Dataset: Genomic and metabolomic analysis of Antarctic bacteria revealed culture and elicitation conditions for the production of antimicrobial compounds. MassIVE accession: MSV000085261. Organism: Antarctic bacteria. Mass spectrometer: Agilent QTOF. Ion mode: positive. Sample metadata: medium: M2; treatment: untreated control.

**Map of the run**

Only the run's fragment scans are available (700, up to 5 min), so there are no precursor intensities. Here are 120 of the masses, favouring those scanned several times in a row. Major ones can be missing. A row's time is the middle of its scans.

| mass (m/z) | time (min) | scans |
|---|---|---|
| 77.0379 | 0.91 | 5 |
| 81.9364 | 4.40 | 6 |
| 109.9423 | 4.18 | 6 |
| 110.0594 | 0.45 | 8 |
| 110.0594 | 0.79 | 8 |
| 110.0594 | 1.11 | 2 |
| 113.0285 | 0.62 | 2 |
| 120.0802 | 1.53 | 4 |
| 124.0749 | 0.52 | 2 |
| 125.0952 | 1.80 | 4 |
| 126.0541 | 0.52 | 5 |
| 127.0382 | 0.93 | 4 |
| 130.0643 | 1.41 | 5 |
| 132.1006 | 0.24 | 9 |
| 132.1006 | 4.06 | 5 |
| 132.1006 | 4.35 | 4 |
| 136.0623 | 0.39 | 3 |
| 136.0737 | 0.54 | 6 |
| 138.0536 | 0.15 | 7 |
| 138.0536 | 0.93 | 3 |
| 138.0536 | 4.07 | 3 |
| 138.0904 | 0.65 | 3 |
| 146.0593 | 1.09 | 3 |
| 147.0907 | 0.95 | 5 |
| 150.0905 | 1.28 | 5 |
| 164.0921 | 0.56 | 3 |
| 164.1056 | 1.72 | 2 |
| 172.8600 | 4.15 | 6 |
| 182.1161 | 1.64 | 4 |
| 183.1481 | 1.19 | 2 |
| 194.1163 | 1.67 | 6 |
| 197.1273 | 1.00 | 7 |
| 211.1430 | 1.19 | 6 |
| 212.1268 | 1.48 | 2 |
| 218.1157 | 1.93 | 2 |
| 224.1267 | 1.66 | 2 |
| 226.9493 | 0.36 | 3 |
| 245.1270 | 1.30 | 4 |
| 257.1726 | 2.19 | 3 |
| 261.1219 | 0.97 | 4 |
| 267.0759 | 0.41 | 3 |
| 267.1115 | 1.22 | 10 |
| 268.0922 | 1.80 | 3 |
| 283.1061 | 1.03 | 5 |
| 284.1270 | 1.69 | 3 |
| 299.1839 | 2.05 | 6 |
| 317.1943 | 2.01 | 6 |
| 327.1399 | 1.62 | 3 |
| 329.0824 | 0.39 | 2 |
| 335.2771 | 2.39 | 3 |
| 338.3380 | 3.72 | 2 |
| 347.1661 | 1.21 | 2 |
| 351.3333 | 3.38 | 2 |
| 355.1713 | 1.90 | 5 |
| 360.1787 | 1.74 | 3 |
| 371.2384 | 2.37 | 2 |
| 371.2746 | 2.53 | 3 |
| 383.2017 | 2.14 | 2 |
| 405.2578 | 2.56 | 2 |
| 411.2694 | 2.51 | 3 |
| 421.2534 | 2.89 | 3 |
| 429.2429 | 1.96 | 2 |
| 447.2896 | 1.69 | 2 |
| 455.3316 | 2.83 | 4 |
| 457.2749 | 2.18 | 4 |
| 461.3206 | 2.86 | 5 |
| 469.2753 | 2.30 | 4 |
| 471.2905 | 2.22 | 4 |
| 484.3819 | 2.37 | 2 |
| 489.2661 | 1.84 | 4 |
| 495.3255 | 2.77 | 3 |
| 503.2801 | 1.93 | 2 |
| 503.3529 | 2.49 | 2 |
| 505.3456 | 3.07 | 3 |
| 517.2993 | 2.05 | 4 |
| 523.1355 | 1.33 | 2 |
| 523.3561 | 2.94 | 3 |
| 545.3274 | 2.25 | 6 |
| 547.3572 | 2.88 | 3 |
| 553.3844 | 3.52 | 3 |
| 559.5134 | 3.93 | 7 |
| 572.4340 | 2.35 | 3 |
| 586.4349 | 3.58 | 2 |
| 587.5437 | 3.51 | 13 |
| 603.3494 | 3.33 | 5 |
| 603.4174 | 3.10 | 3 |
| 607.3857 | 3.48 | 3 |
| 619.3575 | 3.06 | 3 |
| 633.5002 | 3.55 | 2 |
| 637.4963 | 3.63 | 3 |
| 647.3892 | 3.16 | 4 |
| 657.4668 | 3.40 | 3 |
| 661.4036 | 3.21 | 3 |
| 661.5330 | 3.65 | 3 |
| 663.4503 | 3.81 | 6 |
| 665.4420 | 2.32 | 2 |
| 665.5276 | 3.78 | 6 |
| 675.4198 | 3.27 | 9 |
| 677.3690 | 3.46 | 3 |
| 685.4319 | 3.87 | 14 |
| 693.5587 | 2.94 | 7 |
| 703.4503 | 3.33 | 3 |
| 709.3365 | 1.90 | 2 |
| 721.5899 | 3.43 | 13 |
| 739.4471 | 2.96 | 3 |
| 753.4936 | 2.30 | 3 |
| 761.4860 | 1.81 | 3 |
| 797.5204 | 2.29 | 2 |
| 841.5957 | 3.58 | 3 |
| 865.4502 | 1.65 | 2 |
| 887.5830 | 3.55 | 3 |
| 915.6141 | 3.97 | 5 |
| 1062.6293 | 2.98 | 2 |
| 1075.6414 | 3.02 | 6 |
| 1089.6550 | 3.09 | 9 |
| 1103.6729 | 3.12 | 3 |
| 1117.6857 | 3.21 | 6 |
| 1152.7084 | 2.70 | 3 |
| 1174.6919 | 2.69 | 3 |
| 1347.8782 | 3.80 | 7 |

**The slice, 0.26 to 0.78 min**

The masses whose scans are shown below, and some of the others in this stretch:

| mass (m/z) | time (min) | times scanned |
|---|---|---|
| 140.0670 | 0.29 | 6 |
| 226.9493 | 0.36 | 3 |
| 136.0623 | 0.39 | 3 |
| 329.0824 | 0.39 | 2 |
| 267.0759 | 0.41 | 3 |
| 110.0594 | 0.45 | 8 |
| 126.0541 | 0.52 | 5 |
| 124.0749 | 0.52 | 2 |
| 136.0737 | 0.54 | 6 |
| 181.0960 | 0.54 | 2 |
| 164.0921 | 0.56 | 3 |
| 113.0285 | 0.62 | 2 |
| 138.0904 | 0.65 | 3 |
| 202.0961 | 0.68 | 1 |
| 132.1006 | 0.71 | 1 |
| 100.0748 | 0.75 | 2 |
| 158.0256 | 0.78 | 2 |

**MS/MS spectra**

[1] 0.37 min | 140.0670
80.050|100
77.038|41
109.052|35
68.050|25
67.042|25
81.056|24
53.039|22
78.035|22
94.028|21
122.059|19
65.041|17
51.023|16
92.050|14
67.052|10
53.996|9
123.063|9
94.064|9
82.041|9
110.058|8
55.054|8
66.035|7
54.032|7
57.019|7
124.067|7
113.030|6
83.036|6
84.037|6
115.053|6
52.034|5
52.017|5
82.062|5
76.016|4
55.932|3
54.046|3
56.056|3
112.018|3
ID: Ion C5H11NNaO2+, likely [M+Na]+ of C5H11NO2; structure open. This ion alone may not settle the call. Confidence 0.85.
Assigned peaks: 51.023 C4H3+ | 53.039 C4H5+ | 54.032 CH5NNa+ (C4H6O2 lost) | 55.054 C4H7+ (CH4NNaO2 lost) | 68.050 C4H6N+ | 80.050 C5H6N+ | 94.064 C4H9NNa+ (CH2O2 lost)

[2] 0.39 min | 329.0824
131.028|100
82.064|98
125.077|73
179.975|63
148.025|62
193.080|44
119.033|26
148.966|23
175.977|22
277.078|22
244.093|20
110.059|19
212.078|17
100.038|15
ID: Ion formula C12H18NaO9+; adduct and structure open. A better scan would help confirm this. Much of the strong signal is not assigned to this ion.

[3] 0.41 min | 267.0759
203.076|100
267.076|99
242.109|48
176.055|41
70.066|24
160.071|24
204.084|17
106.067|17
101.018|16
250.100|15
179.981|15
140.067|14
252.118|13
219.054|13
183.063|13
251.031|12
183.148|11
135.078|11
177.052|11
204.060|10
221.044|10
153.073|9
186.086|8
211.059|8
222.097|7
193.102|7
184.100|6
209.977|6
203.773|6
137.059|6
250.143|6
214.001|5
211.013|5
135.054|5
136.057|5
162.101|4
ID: Tentative composition C10H16N2NaO3S+. A better scan would help confirm this.

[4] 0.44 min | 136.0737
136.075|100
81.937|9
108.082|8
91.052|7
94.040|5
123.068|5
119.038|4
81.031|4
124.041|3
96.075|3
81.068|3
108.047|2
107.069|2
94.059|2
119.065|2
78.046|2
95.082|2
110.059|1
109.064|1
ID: Tentative composition C8H10NO+. A better scan would help confirm this.

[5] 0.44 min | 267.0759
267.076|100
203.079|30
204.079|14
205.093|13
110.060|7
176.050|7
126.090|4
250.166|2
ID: Tentative composition C10H16N2NaO3S+. A better scan would help confirm this. Confidence 0.69.
Ranked candidates for C10H16N2O3S [M+Na]+: 26% Cyclo(L-Pro-OMet), C[S+]([O-])CCC1NC(=O)C2CCCN2C1=O | 74% not listed
Assigned peaks: 110.060 C6H8NO+ | 126.090 C7H12NO+ | 176.050 C8H11NNaS+ (C2H5NO3 lost) | 203.079 C9H12N2NaO2+ (CH4OS lost) | 205.093 C9H14N2NaO2+ (CH2OS lost) | 267.076 C10H16N2NaO3S+ (precursor)

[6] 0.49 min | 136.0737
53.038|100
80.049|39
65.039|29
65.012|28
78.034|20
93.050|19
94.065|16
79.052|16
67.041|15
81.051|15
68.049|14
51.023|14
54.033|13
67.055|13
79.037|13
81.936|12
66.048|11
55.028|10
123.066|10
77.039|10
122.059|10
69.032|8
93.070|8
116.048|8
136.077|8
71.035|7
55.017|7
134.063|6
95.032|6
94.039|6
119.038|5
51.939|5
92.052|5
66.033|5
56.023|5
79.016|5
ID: Tentative composition C8H10NO+. A better scan would help confirm this. Confidence 0.85.
Assigned peaks: 51.023 C4H3+ (C4H7NO lost) | 53.038 C4H5+ (C4H5NO lost) | 54.033 C3H4N+ (C5H6O lost) | 55.017 C3H3O+ (C5H7N lost) | 65.039 C5H5+ (C3H5NO lost) | 66.033 C4H4N+ (C4H6O lost) | 67.055 C5H7+ (C3H3NO lost) | 68.049 C4H6N+ (C4H4O lost) | 69.032 C4H5O+ (C4H5N lost) | 77.039 C6H5+ (C2H5NO lost) | 78.034 C5H4N+ (C3H6O lost) | 79.016 C5H3O+ (C3H7N lost) | 80.049 C5H6N+ (C3H4O lost) | 93.070 C7H9+ (HNCO lost) | 94.065 C6H8N+ (C2H2O lost) | 122.059 C7H8NO+ (CH2 lost)

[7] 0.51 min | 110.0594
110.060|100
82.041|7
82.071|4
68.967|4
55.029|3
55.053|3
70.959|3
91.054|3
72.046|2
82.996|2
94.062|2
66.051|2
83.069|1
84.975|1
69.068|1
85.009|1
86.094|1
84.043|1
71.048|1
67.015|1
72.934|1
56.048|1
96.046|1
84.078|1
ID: Tentative composition C6H8NO+.

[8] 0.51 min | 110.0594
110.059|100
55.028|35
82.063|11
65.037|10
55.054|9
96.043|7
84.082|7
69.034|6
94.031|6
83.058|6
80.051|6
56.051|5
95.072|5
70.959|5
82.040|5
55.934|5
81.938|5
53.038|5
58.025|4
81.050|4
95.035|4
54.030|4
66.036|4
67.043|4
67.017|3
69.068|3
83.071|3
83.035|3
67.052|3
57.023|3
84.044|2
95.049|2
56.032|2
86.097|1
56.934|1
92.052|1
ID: Ion C6H8NO+, likely [M+H]+ of C6H7NO; structure open.

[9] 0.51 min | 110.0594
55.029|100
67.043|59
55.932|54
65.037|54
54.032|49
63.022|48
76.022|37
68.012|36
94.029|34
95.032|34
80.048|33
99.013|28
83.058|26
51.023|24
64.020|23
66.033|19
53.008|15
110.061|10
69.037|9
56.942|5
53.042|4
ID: Ion C6H8NO+, likely [M+H]+ of C6H7NO; structure open. Confidence 0.91.
Ranked candidates for C6H7NO [M+H]+: 8% 6-Methyl-3-hydroxypyridine, Cc1ccc(O)cn1 | 5% 1-Methyl-2-pyridone, Cn1ccccc1=O | 87% not listed
Assigned peaks: 51.023 C4H3+ (C2H5NO lost) | 54.032 C3H4N+ (C3H4O lost) | 63.022 C5H3+ (CH5NO lost) | 65.037 C5H5+ (CH3NO lost) | 66.033 C4H4N+ (C2H4O lost) | 68.012 C3H2NO+ (C3H6 lost) | 80.048 C5H6N+ (CH2O lost) | 94.029 C5H4NO+ (CH4 lost) | 110.061 C6H8NO+ (precursor)

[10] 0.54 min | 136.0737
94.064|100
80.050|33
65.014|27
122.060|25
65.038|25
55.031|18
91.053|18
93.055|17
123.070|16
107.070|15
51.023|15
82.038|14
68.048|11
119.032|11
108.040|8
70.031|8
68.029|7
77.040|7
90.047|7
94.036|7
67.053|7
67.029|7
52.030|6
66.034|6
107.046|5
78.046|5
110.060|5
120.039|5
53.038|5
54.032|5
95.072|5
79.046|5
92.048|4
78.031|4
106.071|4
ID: Ion formula C8H10NO+; adduct and structure open. A better scan would help confirm this. Confidence 0.94.
Assigned peaks: 51.023 C4H3+ (C4H7NO lost) | 53.038 C4H5+ (C4H5NO lost) | 54.032 C3H4N+ (C5H6O lost) | 65.038 C5H5+ (C3H5NO lost) | 66.034 C4H4N+ (C4H6O lost) | 67.053 C5H7+ (C3H3NO lost) | 68.048 C4H6N+ (C4H4O lost) | 77.040 C6H5+ (C2H5NO lost) | 80.050 C5H6N+ (C3H4O lost) | 91.053 C7H7+ (CH3NO lost) | 92.048 C6H6N+ (C2H4O lost) | 94.064 C6H8N+ (C2H2O lost) | 110.060 C6H8NO+ (C2H2 lost) | 122.060 C7H8NO+ (CH2 lost)

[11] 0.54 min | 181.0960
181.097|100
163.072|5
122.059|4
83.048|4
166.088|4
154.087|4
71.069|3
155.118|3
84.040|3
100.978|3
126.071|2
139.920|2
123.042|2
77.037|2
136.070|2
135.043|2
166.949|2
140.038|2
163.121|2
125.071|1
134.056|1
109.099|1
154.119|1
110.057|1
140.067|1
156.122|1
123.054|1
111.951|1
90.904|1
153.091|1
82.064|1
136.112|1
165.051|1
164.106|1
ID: Tentative composition C9H13N2O2+. A better scan would help confirm this.

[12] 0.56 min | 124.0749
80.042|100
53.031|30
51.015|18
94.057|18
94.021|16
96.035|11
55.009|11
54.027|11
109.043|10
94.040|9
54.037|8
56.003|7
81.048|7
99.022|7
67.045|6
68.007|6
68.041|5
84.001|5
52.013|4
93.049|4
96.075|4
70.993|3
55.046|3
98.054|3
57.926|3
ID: Ion formula C7H10NO+; adduct and structure open. A better scan would help confirm this. Much of the strong signal is not assigned to this ion.

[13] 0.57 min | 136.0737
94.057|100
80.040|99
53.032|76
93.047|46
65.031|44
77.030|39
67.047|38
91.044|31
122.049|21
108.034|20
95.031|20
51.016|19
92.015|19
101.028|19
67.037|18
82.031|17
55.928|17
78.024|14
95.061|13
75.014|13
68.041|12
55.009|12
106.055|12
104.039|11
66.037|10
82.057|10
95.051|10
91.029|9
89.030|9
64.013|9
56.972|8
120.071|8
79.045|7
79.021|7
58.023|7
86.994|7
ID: Tentative composition C8H10NO+. A better scan would help confirm this. Much of the strong signal is not assigned to this ion.

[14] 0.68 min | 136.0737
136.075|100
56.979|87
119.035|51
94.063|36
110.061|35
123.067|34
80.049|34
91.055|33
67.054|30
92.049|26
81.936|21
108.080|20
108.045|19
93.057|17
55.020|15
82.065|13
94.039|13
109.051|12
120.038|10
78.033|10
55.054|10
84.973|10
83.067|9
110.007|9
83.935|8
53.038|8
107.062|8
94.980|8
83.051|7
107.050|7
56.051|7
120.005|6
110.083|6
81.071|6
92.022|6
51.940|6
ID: Tentative composition C8H10NO+. A better scan would help confirm this. Confidence 0.71.
Assigned peaks: 53.038 C4H5+ (C4H5NO lost) | 55.054 C4H7+ (C4H3NO lost) | 56.051 C3H6N+ (C5H4O lost) | 67.054 C5H7+ (C3H3NO lost) | 78.033 C5H4N+ (C3H6O lost) | 80.049 C5H6N+ (C3H4O lost) | 82.065 C5H8N+ (C3H2O lost) | 91.055 C7H7+ (CH3NO lost) | 92.049 C6H6N+ (C2H4O lost) | 107.050 C7H7O+ (CH3N lost) | 108.045 C6H6NO+ (C2H4 lost) | 108.080 C7H10N+ (CO lost) | 110.061 C6H8NO+ (C2H2 lost) | 136.075 C8H10NO+ (precursor)

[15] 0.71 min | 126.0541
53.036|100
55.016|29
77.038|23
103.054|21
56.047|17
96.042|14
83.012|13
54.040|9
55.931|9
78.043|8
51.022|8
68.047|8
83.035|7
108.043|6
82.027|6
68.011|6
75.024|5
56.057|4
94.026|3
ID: Ion formula C6H8NO2+; adduct and structure open. Much of the strong signal is not assigned to this ion.

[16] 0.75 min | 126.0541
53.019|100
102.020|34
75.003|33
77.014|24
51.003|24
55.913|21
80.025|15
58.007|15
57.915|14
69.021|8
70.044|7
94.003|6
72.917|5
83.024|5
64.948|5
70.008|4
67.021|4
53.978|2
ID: Tentative composition C6H8NO2+. A better scan would help confirm this. Much of the strong signal is not assigned to this ion.

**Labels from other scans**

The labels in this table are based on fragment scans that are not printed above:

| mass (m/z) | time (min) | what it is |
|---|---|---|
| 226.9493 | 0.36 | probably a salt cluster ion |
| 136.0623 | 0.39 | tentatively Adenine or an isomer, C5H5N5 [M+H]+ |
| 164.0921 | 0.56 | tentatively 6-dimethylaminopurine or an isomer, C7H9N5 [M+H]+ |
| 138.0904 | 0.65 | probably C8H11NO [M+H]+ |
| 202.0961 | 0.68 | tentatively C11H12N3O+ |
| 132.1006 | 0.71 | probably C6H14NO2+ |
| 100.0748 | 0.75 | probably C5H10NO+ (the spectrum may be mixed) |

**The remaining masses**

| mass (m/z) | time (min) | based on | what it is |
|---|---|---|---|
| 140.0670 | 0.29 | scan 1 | probably C5H11NO2 [M+Na]+ |
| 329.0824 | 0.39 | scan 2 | probably C12H18NaO9+ (the spectrum may be mixed) |
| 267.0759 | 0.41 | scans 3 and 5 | tentatively C10H16N2NaO3S+ |
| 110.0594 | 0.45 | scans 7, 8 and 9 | probably C6H7NO [M+H]+ |
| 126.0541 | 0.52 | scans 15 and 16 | probably C6H8NO2+ (the spectrum may be mixed) |
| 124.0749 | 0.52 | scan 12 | probably C7H10NO+ (the spectrum may be mixed) |
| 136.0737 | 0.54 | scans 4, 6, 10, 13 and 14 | tentatively C8H10NO+ |
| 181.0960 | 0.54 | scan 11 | tentatively C9H13N2O2+ |
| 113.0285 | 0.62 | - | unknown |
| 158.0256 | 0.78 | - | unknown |